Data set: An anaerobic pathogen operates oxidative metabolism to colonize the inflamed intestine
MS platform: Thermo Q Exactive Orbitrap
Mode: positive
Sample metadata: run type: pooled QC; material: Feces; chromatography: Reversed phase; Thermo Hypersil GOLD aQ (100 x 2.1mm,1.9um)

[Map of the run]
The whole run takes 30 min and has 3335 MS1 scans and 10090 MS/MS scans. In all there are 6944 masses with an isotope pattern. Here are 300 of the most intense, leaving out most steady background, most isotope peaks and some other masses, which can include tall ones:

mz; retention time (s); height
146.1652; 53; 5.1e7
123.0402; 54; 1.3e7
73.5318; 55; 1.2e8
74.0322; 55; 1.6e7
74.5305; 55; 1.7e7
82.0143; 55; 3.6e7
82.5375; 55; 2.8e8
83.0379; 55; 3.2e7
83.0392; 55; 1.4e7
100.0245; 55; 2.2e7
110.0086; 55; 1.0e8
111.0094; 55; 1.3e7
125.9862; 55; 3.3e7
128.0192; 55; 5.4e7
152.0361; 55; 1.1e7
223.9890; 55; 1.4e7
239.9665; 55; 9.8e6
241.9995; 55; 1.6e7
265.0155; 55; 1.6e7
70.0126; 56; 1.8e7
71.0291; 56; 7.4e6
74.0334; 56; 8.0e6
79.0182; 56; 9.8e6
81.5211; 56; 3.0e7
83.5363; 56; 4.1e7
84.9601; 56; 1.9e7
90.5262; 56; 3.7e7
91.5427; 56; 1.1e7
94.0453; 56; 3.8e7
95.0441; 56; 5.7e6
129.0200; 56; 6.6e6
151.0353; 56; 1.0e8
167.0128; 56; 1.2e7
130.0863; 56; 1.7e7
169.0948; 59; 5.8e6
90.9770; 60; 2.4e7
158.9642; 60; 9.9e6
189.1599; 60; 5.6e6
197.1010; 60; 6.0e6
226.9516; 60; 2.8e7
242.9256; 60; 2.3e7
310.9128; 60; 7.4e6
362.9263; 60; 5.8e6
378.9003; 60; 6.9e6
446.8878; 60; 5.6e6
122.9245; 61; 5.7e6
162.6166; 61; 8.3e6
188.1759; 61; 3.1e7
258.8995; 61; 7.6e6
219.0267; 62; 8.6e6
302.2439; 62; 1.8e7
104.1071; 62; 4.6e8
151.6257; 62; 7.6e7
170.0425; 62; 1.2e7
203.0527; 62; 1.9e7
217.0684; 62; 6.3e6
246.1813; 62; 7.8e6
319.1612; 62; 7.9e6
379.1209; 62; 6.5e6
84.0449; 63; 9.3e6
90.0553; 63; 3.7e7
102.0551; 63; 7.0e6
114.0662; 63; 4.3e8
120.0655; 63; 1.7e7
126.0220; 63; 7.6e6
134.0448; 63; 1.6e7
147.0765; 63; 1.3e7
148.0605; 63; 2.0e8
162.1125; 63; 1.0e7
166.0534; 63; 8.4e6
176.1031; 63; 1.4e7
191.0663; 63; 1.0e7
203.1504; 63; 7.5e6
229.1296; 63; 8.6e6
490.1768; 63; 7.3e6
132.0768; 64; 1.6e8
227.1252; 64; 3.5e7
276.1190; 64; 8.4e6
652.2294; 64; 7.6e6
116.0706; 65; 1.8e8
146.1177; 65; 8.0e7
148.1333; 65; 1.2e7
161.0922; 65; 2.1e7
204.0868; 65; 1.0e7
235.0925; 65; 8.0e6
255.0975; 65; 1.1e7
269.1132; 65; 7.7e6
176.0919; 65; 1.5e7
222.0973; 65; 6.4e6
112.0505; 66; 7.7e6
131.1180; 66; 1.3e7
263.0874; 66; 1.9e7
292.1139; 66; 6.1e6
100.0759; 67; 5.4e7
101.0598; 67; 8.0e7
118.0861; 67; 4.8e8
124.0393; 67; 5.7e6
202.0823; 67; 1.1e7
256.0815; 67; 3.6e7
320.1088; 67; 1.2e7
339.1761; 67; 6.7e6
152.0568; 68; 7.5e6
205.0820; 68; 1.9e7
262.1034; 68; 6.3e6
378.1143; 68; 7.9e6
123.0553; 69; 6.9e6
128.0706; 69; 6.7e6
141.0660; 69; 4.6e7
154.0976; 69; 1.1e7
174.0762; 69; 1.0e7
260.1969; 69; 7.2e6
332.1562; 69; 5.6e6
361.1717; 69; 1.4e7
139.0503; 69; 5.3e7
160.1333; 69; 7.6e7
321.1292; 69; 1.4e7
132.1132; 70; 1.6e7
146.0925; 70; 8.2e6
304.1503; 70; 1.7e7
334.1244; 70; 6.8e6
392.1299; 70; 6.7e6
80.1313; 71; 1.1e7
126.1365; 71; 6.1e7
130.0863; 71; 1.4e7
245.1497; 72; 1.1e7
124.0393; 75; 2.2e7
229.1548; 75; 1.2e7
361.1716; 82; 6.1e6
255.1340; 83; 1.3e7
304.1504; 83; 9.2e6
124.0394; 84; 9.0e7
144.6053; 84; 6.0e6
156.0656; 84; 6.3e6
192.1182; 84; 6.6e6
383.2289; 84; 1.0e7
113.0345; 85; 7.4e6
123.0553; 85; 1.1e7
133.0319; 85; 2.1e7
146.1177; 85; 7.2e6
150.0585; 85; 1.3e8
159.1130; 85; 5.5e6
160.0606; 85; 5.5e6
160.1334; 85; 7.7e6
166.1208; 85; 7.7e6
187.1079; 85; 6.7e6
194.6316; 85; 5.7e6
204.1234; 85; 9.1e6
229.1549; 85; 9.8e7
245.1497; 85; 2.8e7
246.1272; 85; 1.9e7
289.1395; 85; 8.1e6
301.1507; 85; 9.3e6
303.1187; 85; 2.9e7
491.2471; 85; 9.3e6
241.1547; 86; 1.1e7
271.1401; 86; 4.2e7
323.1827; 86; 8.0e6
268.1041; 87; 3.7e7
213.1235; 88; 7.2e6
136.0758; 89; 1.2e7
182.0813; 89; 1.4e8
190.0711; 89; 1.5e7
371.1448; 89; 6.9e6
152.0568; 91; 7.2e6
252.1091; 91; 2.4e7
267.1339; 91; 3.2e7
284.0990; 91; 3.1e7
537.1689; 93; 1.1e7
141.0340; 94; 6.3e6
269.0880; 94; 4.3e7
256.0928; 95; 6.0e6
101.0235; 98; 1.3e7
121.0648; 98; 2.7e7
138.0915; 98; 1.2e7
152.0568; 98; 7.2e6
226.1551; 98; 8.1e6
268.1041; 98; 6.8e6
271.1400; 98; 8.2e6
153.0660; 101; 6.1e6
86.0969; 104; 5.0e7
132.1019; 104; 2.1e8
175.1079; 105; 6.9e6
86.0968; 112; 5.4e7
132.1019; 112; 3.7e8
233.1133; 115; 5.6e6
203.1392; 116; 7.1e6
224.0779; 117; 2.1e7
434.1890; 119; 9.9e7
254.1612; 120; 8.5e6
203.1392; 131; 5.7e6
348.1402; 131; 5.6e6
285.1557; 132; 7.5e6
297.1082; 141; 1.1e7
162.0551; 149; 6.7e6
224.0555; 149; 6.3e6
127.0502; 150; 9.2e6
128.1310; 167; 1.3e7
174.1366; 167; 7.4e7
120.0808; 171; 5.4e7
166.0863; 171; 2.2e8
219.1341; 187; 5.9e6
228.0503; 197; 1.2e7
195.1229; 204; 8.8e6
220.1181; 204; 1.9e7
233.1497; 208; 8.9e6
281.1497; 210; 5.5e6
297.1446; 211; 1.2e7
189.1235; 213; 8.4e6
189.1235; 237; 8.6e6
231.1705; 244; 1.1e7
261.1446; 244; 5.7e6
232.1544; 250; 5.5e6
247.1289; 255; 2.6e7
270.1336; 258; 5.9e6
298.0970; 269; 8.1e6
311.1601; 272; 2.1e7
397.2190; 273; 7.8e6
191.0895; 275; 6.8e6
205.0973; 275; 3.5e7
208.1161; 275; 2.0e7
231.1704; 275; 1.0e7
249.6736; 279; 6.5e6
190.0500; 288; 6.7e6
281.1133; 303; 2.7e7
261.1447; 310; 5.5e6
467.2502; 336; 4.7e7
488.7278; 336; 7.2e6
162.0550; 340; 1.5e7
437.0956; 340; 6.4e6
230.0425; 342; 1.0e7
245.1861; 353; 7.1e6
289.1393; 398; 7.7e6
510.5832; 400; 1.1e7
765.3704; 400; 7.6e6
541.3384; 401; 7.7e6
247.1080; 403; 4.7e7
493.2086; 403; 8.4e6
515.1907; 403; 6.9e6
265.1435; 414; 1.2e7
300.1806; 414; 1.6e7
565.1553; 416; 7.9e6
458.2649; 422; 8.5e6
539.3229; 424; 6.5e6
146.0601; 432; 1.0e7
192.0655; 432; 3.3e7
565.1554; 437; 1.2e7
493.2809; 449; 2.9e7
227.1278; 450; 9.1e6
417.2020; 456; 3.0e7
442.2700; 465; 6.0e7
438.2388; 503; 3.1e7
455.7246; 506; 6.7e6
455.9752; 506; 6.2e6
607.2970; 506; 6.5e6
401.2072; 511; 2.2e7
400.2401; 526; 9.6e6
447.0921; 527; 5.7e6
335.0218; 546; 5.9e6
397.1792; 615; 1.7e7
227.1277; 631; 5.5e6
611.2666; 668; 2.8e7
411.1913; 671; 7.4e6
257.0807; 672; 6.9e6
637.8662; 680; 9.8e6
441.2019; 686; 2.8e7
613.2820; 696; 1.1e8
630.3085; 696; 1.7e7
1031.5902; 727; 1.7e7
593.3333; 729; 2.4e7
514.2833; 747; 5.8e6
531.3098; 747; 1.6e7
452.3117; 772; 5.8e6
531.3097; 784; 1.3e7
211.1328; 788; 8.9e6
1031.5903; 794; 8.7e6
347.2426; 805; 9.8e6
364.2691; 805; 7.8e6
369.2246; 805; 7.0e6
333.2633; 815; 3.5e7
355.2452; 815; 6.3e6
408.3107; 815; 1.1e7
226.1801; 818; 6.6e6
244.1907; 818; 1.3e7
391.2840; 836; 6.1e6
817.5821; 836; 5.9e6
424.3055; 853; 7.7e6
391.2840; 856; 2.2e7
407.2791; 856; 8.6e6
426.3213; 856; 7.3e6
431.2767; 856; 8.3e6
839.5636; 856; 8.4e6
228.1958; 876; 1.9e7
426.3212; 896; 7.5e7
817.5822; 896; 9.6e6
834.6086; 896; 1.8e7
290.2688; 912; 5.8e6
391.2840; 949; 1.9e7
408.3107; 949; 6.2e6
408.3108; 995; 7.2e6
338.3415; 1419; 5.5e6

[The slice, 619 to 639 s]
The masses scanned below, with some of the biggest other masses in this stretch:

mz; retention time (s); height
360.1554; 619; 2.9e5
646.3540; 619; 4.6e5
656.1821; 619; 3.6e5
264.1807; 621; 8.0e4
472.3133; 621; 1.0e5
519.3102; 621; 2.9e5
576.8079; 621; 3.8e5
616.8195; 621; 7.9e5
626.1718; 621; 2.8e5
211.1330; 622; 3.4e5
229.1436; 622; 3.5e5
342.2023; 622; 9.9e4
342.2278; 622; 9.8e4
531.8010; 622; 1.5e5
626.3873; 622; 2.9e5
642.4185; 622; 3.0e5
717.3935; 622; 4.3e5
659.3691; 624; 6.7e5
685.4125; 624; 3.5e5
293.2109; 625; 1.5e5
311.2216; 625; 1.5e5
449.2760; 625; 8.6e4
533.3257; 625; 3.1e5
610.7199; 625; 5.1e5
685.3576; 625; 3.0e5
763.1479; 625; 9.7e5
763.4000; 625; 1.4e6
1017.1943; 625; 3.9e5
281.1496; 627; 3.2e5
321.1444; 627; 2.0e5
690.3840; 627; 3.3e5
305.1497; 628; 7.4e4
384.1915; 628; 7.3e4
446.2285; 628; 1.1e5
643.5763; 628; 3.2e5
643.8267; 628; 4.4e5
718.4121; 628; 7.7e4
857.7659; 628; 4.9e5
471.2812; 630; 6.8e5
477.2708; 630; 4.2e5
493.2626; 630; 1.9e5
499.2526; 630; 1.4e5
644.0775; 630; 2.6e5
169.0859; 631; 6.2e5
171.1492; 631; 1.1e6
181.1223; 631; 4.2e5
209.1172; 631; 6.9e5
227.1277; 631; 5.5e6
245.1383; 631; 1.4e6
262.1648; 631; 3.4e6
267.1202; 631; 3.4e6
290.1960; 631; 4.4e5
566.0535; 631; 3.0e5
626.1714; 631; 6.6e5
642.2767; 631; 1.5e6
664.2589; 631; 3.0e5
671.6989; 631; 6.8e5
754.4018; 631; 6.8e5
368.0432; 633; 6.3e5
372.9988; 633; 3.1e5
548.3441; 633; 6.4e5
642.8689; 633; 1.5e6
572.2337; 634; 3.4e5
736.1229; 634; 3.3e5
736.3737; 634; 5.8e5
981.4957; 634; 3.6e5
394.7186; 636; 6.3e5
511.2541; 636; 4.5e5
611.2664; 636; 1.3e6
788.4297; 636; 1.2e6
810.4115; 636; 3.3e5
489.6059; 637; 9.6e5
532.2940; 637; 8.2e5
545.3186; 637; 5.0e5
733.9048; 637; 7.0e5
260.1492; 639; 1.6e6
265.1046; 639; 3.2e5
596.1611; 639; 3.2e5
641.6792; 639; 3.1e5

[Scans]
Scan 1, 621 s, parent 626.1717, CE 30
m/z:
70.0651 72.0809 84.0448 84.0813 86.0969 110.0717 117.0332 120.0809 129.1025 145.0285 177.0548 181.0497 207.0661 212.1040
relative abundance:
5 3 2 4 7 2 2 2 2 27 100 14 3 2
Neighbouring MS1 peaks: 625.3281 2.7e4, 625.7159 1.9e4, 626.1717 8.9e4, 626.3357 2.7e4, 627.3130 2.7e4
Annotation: The ion is C27H32NO16+. (p = 0.99).
Peaks: 145.0285 = C9H5O2+ | 177.0548 = C10H9O3+ | 181.0497 = C9H9O4+

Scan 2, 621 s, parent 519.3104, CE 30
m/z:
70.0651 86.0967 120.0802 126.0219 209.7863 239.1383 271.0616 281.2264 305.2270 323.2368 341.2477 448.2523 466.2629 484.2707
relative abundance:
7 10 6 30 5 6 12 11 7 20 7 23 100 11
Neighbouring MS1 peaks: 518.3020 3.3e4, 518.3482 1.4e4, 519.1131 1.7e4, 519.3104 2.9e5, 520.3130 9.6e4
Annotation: Ion C25H47N2O7S+, likely [M+NH4]+ of C25H43NO7S; structure open. (p = 0.93).
Peaks: 70.0651 = C4H8N+ | 86.0967 = C5H12N+ | 120.0802 = C8H10N+ | 126.0219 = C2H8NO3S+ | 239.1383 = C12H19N2O3+ | 281.2264 = C21H29+ | 341.2477 = C23H33O2+ | 448.2523 = C25H38NO4S+ | 466.2629 = C25H40NO5S+
Candidates for C25H43NO7S [M+NH4]+, with the chance of each: CC(CC(=O)NCCS(=O)(=O)O)C1CCC2C3C(O)C(O)C4CC(O)CCC4(C)C3CCC12C (in silico) 0.15 | CC(CC(=O)NCCS(=O)(=O)O)C1CCC2C3C(O)CC4CC(O)CCC4(C)C3CC(O)C12C 0.05 | other 0.80

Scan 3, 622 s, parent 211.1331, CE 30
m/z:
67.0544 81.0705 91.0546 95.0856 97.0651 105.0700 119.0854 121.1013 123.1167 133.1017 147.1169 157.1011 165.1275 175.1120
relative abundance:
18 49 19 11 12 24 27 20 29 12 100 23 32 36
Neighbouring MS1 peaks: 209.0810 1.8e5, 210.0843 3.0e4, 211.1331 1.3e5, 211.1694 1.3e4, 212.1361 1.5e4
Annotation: A weak lead: FA 12:2;O2, C12H20O4, [M+H-H2O]+. (p = 0.59).
Peaks: 67.0544 = C5H7+ | 81.0705 = C6H9+ | 91.0546 = C7H7+ | 95.0856 = C7H11+ | 97.0651 = C6H9O+ | 105.0700 = C8H9+ | 119.0854 = C9H11+ | 121.1013 = C9H13+ | 123.1167 = C9H15+ | 133.1017 = C10H13+ | 147.1169 = C11H15+ | 157.1011 = C12H13+ | 165.1275 = C11H17O+ | 175.1120 = C12H15O+

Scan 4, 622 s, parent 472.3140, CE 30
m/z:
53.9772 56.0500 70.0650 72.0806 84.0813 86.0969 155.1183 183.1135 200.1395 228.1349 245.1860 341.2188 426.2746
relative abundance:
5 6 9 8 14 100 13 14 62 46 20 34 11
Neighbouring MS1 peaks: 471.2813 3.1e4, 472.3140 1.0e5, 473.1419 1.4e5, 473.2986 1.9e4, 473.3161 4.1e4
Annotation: By mass alone: 155.1183 C8H15N2O+, 86.0969 C5H12N+, 84.0813 C5H10N+, 72.0806 C4H10N+, 70.0650 C4H8N+, 56.0500 C3H6N+.

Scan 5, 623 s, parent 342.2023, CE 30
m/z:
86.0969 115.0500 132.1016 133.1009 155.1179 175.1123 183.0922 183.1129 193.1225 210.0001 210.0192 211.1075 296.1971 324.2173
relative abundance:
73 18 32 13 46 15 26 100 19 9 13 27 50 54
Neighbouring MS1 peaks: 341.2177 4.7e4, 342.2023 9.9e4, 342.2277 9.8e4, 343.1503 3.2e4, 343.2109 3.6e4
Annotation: The ion is C16H28N3O5+. (p = 1.00).
Peaks: 86.0969 = C5H12N+ | 115.0500 = C4H7N2O2+ | 132.1016 = C6H14NO2+ | 133.1009 = C10H13+ | 155.1179 = C8H15N2O+ | 175.1123 = C12H15O+ | 183.0922 = C12H11N2+ | 183.1129 = C9H15N2O2+ | 193.1225 = C12H17O2+ | 211.1075 = C10H15N2O3+ | 296.1971 = C15H26N3O3+

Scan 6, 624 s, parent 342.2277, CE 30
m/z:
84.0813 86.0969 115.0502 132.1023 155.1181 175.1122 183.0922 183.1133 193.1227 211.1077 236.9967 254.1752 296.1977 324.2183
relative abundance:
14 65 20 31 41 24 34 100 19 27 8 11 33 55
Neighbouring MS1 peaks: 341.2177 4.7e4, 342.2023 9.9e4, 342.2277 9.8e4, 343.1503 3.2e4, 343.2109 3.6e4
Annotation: Ion formula probably C18H32NO5+. (p = 0.79) The spectrum may be mixed.
Peaks: 84.0813 = C5H10N+ | 86.0969 = C5H12N+ | 132.1023 = C6H14NO2+ | 175.1122 = C12H15O+ | 193.1227 = C12H17O2+ | 254.1752 = C14H24NO3+ | 296.1977 = C17H28O4+• | 324.2183 = C18H30NO4+

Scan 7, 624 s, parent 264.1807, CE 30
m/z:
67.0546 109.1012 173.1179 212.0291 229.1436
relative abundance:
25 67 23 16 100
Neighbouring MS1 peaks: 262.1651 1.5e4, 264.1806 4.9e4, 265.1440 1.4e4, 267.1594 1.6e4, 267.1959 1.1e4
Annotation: A weak lead: MG 9:1;O, C12H22O5, [M+NH4]+. (p = 0.71).
Peaks: 67.0546 = C5H7+ | 109.1012 = C8H13+ | 173.1179 = C9H17O3+ | 229.1436 = C12H21O4+

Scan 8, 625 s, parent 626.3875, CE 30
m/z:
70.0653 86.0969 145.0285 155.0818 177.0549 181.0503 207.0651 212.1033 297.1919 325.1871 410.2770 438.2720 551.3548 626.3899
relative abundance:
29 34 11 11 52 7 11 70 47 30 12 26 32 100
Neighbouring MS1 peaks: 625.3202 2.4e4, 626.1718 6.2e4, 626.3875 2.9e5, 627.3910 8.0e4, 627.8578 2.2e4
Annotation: Ion C29H52N7O8+, likely [M+H]+ of C29H51N7O8; structure open. (p = 0.98).
Peaks: 70.0653 = C4H8N+ | 86.0969 = C5H12N+ | 145.0285 = C9H5O2+ | 155.0818 = C7H11N2O2+ | 177.0549 = C10H9O3+ | 207.0651 = C11H11O4+ | 212.1033 = C9H14N3O3+ | 410.2770 = C20H36N5O4+ | 438.2720 = C21H36N5O5+ | 551.3548 = C27H47N6O6+ | 626.3899 = C29H52N7O8+ (precursor)

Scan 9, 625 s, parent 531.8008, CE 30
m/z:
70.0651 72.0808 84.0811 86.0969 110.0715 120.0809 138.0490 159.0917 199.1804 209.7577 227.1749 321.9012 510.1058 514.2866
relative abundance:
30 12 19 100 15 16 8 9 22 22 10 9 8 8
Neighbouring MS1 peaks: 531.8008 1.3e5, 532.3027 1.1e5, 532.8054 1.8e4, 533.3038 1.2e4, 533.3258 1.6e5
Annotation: By mass alone: 159.0917 C10H11N2+, 120.0809 C8H10N+, 110.0715 C5H8N3+, 86.0969 C5H12N+, 84.0811 C5H10N+, 72.0808 C4H10N+, 70.0651 C4H8N+.

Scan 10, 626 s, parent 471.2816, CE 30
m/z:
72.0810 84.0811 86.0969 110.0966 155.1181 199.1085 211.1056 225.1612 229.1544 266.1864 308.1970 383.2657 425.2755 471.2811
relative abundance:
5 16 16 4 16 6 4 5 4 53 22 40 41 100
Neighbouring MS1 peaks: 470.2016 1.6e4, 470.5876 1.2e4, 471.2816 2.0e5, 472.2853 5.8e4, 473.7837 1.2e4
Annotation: Ion formula probably C22H39N4O7+. (p = 0.86).
Peaks: 72.0810 = C4H10N+ | 84.0811 = C5H10N+ | 86.0969 = C5H12N+ | 110.0966 = C7H12N+ | 155.1181 = C8H15N2O+ | 199.1085 = C9H15N2O3+ | 229.1544 = C11H21N2O3+ | 266.1864 = C14H24N3O2+ | 308.1970 = C16H26N3O3+ | 383.2657 = C19H35N4O4+ | 425.2755 = C21H37N4O5+ | 471.2811 = C22H39N4O7+ (precursor)

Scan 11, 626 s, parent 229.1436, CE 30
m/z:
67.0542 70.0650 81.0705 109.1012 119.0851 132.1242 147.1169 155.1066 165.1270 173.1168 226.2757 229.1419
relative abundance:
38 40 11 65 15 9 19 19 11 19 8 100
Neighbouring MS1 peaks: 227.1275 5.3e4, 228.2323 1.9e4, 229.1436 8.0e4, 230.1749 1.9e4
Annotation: Elutes with scan 3, and together they fit one molecule, C12H20O4, as [M+H-H2O]+ there and [M+H]+ here. From this scan alone: Neutral losses: CH2O2 + H2O to 165.1270. By mass alone: 155.1066 C9H15O2+, 109.1012 C8H13+, 81.0705 C6H9+, 70.0650 C4H8N+, 67.0542 C5H7+.

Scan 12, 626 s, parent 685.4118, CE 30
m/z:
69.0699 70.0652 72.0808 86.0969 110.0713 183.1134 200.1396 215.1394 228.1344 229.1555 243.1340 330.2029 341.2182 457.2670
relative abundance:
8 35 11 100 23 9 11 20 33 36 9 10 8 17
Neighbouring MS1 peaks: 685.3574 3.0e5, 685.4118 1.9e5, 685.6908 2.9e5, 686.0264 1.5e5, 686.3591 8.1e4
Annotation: Ion C32H57N6O10+, likely [M+H]+ of C32H56N6O10; structure open. (p = 0.95).
Peaks: 69.0699 = C5H9+ | 70.0652 = C4H8N+ | 72.0808 = C4H10N+ | 86.0969 = C5H12N+ | 110.0713 = C5H8N3+ | 183.1134 = C9H15N2O2+ | 200.1396 = C9H18N3O2+ | 215.1394 = C10H19N2O3+ | 228.1344 = C10H18N3O3+ | 229.1555 = C11H21N2O3+ | 243.1340 = C11H19N2O4+ | 330.2029 = C15H28N3O5+ | 457.2670 = C21H37N4O7+

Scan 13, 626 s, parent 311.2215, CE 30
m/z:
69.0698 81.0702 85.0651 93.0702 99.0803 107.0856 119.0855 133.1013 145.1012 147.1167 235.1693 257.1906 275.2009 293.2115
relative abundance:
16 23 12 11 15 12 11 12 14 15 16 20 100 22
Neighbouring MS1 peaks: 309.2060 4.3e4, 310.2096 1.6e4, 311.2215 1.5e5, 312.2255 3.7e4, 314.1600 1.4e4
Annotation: The ion is C18H31O4+. (p = 1.00).
Peaks: 69.0698 = C5H9+ | 81.0702 = C6H9+ | 85.0651 = C5H9O+ | 93.0702 = C7H9+ | 99.0803 = C6H11O+ | 107.0856 = C8H11+ | 119.0855 = C9H11+ | 133.1013 = C10H13+ | 145.1012 = C11H13+ | 147.1167 = C11H15+ | 235.1693 = C15H23O2+ | 257.1906 = C18H25O+ | 275.2009 = C18H27O2+ | 293.2115 = C18H29O3+

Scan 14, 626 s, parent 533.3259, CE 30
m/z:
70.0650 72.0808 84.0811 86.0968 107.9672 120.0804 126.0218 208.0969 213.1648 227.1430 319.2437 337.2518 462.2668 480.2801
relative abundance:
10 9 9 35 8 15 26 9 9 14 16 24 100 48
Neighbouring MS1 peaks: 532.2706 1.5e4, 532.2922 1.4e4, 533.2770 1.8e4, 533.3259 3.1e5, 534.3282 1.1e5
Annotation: [M+NH4]+ of C26H45NO7S; probably Taurocholic acid, CC(CCC(=O)NCCS(=O)(=O)O)C1CCC2C3C(O)CC4CC(O)CCC4(C)C3CC(O)C12C or a near isomer. (p = 0.88).
Peaks: 70.0650 = C4H8N+ | 72.0808 = C4H10N+ | 84.0811 = C5H10N+ | 86.0968 = C5H12N+ | 120.0804 = C8H10N+ | 126.0218 = C2H8NO3S+ | 208.0969 = C11H14NO3+ | 213.1648 = C16H21+ | 227.1430 = C16H19O+ | 462.2668 = C26H40NO4S+
Candidates for C26H45NO7S [M+NH4]+, with the chance of each: Taurocholic acid, CC(CCC(=O)NCCS(=O)(=O)O)C1CCC2C3C(O)CC4CC(O)CCC4(C)C3CC(O)C12C 0.16 | CC(CCC(=O)NCCS(=O)(=O)O)C1CCC2C3(O)CCC4CC(O)CCC4(C)C3CC(O)C12C 0.08 | taurohyocholic acid, CC(CCC(=O)NCCS(=O)(=O)O)C1CCC2C3C(O)C(O)C4CC(O)CCC4(C)C3CCC12C 0.08 | CC(CCC(=O)NCCS(=O)(=O)O)C1CCC2C3CC(O)C4CC(O)CCC4(C)C3CC(O)C12C 0.05 | CC(CCC(=O)NCCS(=O)(=O)O)C1CCC2C3C(O)CC4(O)CC(O)CCC4(C)C3CCC12C 0.04 | other 0.59

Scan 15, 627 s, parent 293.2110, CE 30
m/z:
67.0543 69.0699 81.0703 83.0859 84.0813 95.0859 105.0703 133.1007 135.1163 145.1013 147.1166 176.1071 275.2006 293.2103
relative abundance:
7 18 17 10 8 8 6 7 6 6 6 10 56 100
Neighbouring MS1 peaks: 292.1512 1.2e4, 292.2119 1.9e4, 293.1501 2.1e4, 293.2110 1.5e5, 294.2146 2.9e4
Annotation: Appears at about the same time as scan 13, which has this ion among its fragments, so it may be a piece formed before the scan. From this scan alone: Formula only (level 4): ion C18H29O3+; adduct uncertain.
Peaks: 67.0543 = C5H7+ | 69.0699 = C5H9+ | 81.0703 = C6H9+ | 83.0859 = C6H11+ | 95.0859 = C7H11+ | 105.0703 = C8H9+ | 133.1007 = C10H13+ | 135.1163 = C10H15+ | 145.1013 = C11H13+ | 147.1166 = C11H15+ | 275.2006 = C18H27O2+ | 293.2103 = C18H29O3+ (precursor)

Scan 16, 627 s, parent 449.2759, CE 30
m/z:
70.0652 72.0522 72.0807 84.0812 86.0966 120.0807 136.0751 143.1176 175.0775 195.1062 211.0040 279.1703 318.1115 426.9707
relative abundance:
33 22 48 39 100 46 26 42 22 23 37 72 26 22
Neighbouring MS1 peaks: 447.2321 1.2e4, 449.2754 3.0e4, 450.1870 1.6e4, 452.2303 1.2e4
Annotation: Ion C23H37N4O5+, likely [M+H]+ of C23H36N4O5; structure open. (p = 0.77).
Peaks: 70.0652 = C4H8N+ | 72.0807 = C4H10N+ | 84.0812 = C5H10N+ | 86.0966 = C5H12N+ | 120.0807 = C8H10N+ | 136.0751 = C8H10NO+ | 143.1176 = C7H15N2O+ | 279.1703 = C15H23N2O3+

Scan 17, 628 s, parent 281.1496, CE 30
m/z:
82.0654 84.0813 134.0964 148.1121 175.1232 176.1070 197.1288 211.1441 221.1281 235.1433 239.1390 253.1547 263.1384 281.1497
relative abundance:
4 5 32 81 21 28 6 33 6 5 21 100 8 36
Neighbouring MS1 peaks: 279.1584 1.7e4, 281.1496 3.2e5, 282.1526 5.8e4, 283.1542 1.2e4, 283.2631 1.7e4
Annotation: Ion C14H21N2O4+, likely [M+H]+ of C14H20N2O4; structure open. (p = 0.79).
Peaks: 84.0813 = C5H10N+ | 134.0964 = C9H12N+ | 148.1121 = C10H14N+ | 175.1232 = C11H15N2+ | 176.1070 = C11H14NO+ | 197.1288 = C10H17N2O2+ | 211.1441 = C11H19N2O2+ | 221.1281 = C12H17N2O2+ | 235.1433 = C13H19N2O2+ | 239.1390 = C12H19N2O3+ | 253.1547 = C13H21N2O3+ | 263.1384 = C14H19N2O3+ | 281.1497 = C14H21N2O4+ (precursor)
Candidates for C14H20N2O4 [M+H]+, with the chance of each: CC(=O)NC(CCCCn1c(C)ccc1C=O)C(=O)O (in silico) 0.17 | other 0.83

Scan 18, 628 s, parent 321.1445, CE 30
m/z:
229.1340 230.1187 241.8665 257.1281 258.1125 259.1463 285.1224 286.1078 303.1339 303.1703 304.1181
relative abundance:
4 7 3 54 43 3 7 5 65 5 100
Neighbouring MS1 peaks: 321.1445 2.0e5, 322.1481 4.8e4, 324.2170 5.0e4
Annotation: The ion is C16H21N2O5+. (p = 1.00).
Peaks: 230.1187 = C14H16NO2+ | 257.1281 = C15H17N2O2+ | 258.1125 = C15H16NO3+ | 286.1078 = C16H16NO4+ | 303.1339 = C16H19N2O4+ | 304.1181 = C16H18NO5+

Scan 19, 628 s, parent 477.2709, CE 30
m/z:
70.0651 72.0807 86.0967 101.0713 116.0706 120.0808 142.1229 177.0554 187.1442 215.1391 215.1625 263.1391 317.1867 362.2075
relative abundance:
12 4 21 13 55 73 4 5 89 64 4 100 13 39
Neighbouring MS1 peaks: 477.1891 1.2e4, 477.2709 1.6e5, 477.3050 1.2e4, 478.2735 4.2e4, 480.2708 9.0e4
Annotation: Ion C24H37N4O6+, likely [M+H]+ of C24H36N4O6; structure open. (p = 0.99). Likely class: Polypeptides.
Peaks: 70.0651 = C4H8N+ | 86.0967 = C5H12N+ | 101.0713 = C4H9N2O+ | 116.0706 = C5H10NO2+ | 120.0808 = C8H10N+ | 177.0554 = C10H9O3+ | 187.1442 = C9H19N2O2+ | 215.1391 = C10H19N2O3+ | 263.1391 = C14H19N2O3+ | 317.1867 = C18H25N2O3+ | 362.2075 = C19H28N3O4+
Candidates for C24H36N4O6 [M+H]+, with the chance of each: CCC(C)C(NC(=O)C(N)C(C)O)C(=O)NC(Cc1ccccc1)C(=O)N1CCCC1C(=O)O (in silico) 0.19 | CC(C)CC(NC(=O)C(N)C(C)O)C(=O)NC(Cc1ccccc1)C(=O)N1CCCC1C(=O)O (in silico) 0.03 | other 0.78

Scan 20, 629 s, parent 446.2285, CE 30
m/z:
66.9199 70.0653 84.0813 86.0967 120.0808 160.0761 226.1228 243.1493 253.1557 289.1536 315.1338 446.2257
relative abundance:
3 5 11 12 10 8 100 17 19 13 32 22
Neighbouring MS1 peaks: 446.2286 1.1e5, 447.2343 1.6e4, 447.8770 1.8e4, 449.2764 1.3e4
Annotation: Neutral losses: C8H13NO5 to 243.1493. Formula candidates: C23H32N3O6+, score 0.70. Top candidate: [M+H]+ of C23H31N3O6. Under C23H32N3O6+: fragment formulas: 315.1338 C17H19N2O4+, 253.1557 C13H21N2O3+, 243.1493 C15H19N2O+, 226.1228 C15H16NO+, 160.0761 C10H10NO+, 120.0808 C8H10N+, 86.0967 C5H12N+, 84.0813 C5H10N+, 70.0653 C4H8N+.

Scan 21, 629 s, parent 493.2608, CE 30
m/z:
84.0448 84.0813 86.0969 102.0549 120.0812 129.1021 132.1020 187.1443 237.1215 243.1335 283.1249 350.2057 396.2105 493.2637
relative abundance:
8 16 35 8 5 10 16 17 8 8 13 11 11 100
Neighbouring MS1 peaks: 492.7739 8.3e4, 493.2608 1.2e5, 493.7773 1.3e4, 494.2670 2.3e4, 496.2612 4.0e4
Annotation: By mass alone: 132.1020 C6H14NO2+, 129.1021 C6H13N2O+, 120.0812 C8H10N+, 102.0549 C4H8NO2+, 86.0969 C5H12N+, 84.0813 C5H10N+, 84.0448 C4H6NO+.

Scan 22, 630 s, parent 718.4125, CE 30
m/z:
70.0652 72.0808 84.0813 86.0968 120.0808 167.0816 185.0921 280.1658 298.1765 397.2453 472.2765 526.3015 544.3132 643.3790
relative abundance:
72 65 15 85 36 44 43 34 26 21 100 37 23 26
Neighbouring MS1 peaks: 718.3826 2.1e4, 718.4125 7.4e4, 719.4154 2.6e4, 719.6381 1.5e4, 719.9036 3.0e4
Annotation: Ion C35H56N7O9+, likely [M+H]+ of C35H55N7O9; structure open. (p = 0.71).
Peaks: 70.0652 = C4H8N+ | 72.0808 = C4H10N+ | 84.0813 = C5H10N+ | 86.0968 = C5H12N+ | 120.0808 = C8H10N+ | 167.0816 = C8H11N2O2+ | 185.0921 = C8H13N2O3+ | 280.1658 = C14H22N3O3+ | 298.1765 = C14H24N3O4+ | 397.2453 = C19H33N4O5+ | 472.2765 = C21H38N5O7+ | 544.3132 = C28H42N5O6+

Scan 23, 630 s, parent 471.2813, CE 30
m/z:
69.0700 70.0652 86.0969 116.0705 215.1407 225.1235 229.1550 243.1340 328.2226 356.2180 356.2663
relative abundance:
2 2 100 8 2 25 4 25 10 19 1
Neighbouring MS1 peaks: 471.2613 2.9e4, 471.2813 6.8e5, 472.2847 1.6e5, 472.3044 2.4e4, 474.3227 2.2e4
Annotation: Ion C22H39N4O7+, likely [M+H]+ of C22H38N4O7; structure open. (p = 0.98).
Peaks: 86.0969 = C5H12N+ | 116.0705 = C5H10NO2+ | 225.1235 = C11H17N2O3+ | 229.1550 = C11H21N2O3+ | 243.1340 = C11H19N2O4+ | 328.2226 = C16H30N3O4+ | 356.2180 = C17H30N3O5+

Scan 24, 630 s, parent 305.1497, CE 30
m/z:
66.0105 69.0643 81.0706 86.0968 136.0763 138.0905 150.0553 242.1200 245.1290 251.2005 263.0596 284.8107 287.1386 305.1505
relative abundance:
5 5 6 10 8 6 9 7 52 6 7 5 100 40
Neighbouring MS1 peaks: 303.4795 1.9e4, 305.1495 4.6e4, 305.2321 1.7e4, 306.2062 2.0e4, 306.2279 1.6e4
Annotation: Ion C16H21N2O4+, likely [M+H]+ of C16H20N2O4; structure open. (p = 0.94).
Peaks: 81.0706 = C6H9+ | 86.0968 = C5H12N+ | 136.0763 = C8H10NO+ | 138.0905 = C8H12NO+ | 150.0553 = C8H8NO2+ | 245.1290 = C14H17N2O2+ | 287.1386 = C16H19N2O3+ | 305.1505 = C16H21N2O4+ (precursor)
Candidates for C16H20N2O4 [M+H]+, with the chance of each: CCC1=C(C=C2NC(=O)C(CCC(=O)O)=C2C)NC(=O)C1C 0.14 | CCC1C(=O)NC(C=C2NC(=O)C(CCC(=O)O)=C2C)=C1C 0.14 | other 0.72

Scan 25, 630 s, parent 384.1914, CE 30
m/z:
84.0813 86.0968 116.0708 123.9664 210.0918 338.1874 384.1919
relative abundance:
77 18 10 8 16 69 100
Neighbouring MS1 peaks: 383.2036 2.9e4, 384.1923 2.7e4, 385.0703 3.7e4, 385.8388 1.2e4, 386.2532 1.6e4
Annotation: Formula only (level 4): C21H25N3O4, [M+H]+.
Peaks: 84.0813 = C5H10N+ | 86.0968 = C5H12N+ | 116.0708 = C5H10NO2+ | 210.0918 = C14H12NO+ | 338.1874 = C20H24N3O2+ | 384.1919 = C21H26N3O4+ (precursor)

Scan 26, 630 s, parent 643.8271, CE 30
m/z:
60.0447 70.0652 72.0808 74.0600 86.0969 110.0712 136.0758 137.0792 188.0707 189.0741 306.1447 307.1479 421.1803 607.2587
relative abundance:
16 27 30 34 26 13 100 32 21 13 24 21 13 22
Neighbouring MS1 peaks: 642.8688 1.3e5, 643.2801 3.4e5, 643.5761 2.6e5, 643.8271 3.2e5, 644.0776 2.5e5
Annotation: By mass alone: 136.0758 C8H10NO+, 110.0712 C5H8N3+, 86.0969 C5H12N+, 74.0600 C3H8NO+, 72.0808 C4H10N+, 70.0652 C4H8N+, 60.0447 C2H6NO+. The spectrum may be mixed.

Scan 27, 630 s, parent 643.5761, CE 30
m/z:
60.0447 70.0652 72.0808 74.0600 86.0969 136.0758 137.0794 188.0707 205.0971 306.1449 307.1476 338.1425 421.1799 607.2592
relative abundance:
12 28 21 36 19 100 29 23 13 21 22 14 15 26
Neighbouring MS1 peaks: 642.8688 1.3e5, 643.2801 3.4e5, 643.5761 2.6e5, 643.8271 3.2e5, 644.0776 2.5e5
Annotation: By mass alone: 136.0758 C8H10NO+, 86.0969 C5H12N+, 74.0600 C3H8NO+, 72.0808 C4H10N+, 70.0652 C4H8N+, 60.0447 C2H6NO+. Formula candidates: C41H75N2O3+, score 0.13. The spectrum may be mixed.

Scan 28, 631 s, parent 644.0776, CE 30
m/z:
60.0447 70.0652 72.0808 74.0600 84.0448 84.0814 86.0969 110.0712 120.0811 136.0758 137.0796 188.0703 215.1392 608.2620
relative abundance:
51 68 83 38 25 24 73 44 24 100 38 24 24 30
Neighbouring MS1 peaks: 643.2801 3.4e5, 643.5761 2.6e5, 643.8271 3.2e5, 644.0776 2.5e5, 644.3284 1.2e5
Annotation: By mass alone: 136.0758 C8H10NO+, 120.0811 C8H10N+, 110.0712 C5H8N3+, 86.0969 C5H12N+, 84.0814 C5H10N+, 84.0448 C4H6NO+, 74.0600 C3H8NO+, 72.0808 C4H10N+, 70.0652 C4H8N+, 60.0447 C2H6NO+. The spectrum may be mixed.

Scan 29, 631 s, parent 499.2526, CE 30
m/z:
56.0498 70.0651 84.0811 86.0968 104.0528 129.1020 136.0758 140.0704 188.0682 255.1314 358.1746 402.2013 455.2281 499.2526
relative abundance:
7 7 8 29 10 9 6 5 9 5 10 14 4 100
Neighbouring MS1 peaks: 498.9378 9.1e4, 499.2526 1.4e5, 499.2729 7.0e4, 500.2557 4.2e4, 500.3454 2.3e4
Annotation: Appears at about the same time as scan 19, and the two masses fit one molecule, C24H36N4O6, as [M+H]+ there and [M+Na]+ here. The ion is then C24H36N4NaO6+.
Peaks: 56.0498 = C3H6N+ | 70.0651 = C4H8N+ | 84.0811 = C5H10N+ | 86.0968 = C5H12N+ | 129.1020 = C6H13N2O+ | 136.0758 = C8H10NO+ | 140.0704 = C7H10NO2+ | 188.0682 = C9H11NNaO2+ | 255.1314 = C10H20N2NaO4+ | 358.1746 = C17H25N3NaO4+ | 499.2526 = C24H36N4NaO6+ (precursor)

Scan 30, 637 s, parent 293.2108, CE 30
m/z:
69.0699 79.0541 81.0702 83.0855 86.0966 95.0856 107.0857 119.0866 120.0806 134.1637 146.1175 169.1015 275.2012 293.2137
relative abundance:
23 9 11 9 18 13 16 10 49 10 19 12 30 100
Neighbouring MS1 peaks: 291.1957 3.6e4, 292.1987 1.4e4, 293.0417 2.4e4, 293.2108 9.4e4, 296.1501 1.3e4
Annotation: Elutes with scan 13, whose fragments include this mass, so it may be a piece broken off in the ion source. Without that clue: Neutral losses: H2O to 275.2012. By mass alone: 107.0857 C8H11+, 95.0856 C7H11+, 86.0966 C5H12N+, 83.0855 C6H11+, 81.0702 C6H9+, 79.0541 C6H7+, 69.0699 C5H9+.

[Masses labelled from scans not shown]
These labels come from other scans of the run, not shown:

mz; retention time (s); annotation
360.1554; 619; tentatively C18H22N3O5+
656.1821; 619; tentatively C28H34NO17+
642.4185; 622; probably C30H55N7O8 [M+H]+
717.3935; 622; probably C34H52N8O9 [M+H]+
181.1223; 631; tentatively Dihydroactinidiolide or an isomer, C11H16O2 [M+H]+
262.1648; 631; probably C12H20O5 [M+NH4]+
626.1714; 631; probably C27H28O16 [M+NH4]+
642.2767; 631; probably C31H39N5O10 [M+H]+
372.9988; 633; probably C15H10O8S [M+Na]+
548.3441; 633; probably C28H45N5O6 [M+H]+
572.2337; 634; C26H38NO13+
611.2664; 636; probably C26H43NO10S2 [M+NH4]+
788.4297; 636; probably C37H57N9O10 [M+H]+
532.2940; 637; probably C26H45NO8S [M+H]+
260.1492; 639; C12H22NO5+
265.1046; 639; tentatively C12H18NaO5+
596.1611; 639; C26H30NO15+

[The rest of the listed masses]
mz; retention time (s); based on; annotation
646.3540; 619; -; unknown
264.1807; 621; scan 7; tentatively MG 9:1;O, C12H22O5 [M+NH4]+
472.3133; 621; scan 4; unknown
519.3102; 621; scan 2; probably C25H43NO7S [M+NH4]+
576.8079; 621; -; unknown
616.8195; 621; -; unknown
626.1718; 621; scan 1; C27H32NO16+
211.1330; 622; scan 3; tentatively FA 12:2;O2, C12H20O4 [M+H-H2O]+
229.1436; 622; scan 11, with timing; probably [M+H-H2O]+ of the molecule that gives 264.1807 (tentatively MG 9:1;O)
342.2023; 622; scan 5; C16H28N3O5+
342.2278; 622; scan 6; tentatively C18H32NO5+ (the spectrum may be mixed)
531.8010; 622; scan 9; unknown
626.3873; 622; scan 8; probably C29H51N7O8 [M+H]+
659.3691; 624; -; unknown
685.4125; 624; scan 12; probably C32H56N6O10 [M+H]+
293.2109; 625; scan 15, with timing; C18H29O3+, probably an in-source fragment of the molecule that gives 311.2216 (C18H31O4+)
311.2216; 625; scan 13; C18H31O4+
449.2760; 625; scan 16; probably C23H36N4O5 [M+H]+
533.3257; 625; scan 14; likely Taurocholic acid or an isomer, C26H45NO7S [M+NH4]+
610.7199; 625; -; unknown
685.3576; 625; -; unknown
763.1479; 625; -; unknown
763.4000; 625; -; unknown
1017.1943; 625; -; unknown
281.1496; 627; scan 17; probably C14H20N2O4 [M+H]+
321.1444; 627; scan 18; C16H21N2O5+
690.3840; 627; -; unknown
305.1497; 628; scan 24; probably C16H20N2O4 [M+H]+
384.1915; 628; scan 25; probably C21H25N3O4 [M+H]+
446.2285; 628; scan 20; unknown
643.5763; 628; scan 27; unknown
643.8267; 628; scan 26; unknown
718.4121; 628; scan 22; probably C35H55N7O9 [M+H]+
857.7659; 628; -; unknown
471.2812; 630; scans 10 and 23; probably C22H38N4O7 [M+H]+
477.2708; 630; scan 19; probably C24H36N4O6 [M+H]+
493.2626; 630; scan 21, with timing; probably [M+Na]+ of the molecule that gives 471.2812 (C22H38N4O7)
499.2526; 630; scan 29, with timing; probably [M+Na]+ of the molecule that gives 477.2708 (C24H36N4O6)
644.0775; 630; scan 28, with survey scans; probably an isotope peak of 643.5763
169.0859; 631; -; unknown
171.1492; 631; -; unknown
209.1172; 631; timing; probably [M+H-2H2O]+ of the molecule that gives 262.1648 (C12H20O5)
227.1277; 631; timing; probably [M+H-H2O]+ of the molecule that gives 262.1648 (C12H20O5)
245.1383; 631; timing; probably [M+H]+ of the molecule that gives 262.1648 (C12H20O5)
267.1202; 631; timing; probably [M+Na]+ of the molecule that gives 262.1648 (C12H20O5)
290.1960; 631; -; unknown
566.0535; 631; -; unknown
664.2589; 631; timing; probably [M+Na]+ of the molecule that gives 642.2767 (C31H39N5O10)
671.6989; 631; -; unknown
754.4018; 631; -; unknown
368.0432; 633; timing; probably [M+NH4]+ of the molecule that gives 372.9988 (C15H10O8S)
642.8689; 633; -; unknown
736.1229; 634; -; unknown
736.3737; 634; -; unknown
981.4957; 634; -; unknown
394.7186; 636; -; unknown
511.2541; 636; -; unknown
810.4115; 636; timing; probably [M+Na]+ of the molecule that gives 788.4297 (C37H57N9O10)
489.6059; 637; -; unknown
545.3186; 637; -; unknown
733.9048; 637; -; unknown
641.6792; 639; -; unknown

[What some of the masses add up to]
- At 621 s, 2 masses probably come from one molecule, tentatively MG 9:1;O (C12H22O5): 264.1807 [M+NH4]+ and 229.1436 [M+H-H2O]+.
- At 630 s, 2 masses probably come from one molecule, C22H38N4O7: 471.2812 [M+H]+ and 493.2626 [M+Na]+.
- At 630 s, 2 masses probably come from one molecule, C24H36N4O6: 477.2708 [M+H]+ and 499.2526 [M+Na]+.
- At 631 s, 5 masses probably come from one molecule, C12H20O5: 262.1648 [M+NH4]+, 245.1383 [M+H]+, 267.1202 [M+Na]+, 227.1277 [M+H-H2O]+ and 209.1172 [M+H-2H2O]+.
- At 631 s, 2 masses probably come from one molecule, C31H39N5O10: 642.2767 [M+H]+ and 664.2589 [M+Na]+.
- At 633 s, 2 masses probably come from one molecule, C15H10O8S: 372.9988 [M+Na]+ and 368.0432 [M+NH4]+.
- At 636 s, 2 masses probably come from one molecule, C37H57N9O10: 788.4297 [M+H]+ and 810.4115 [M+Na]+.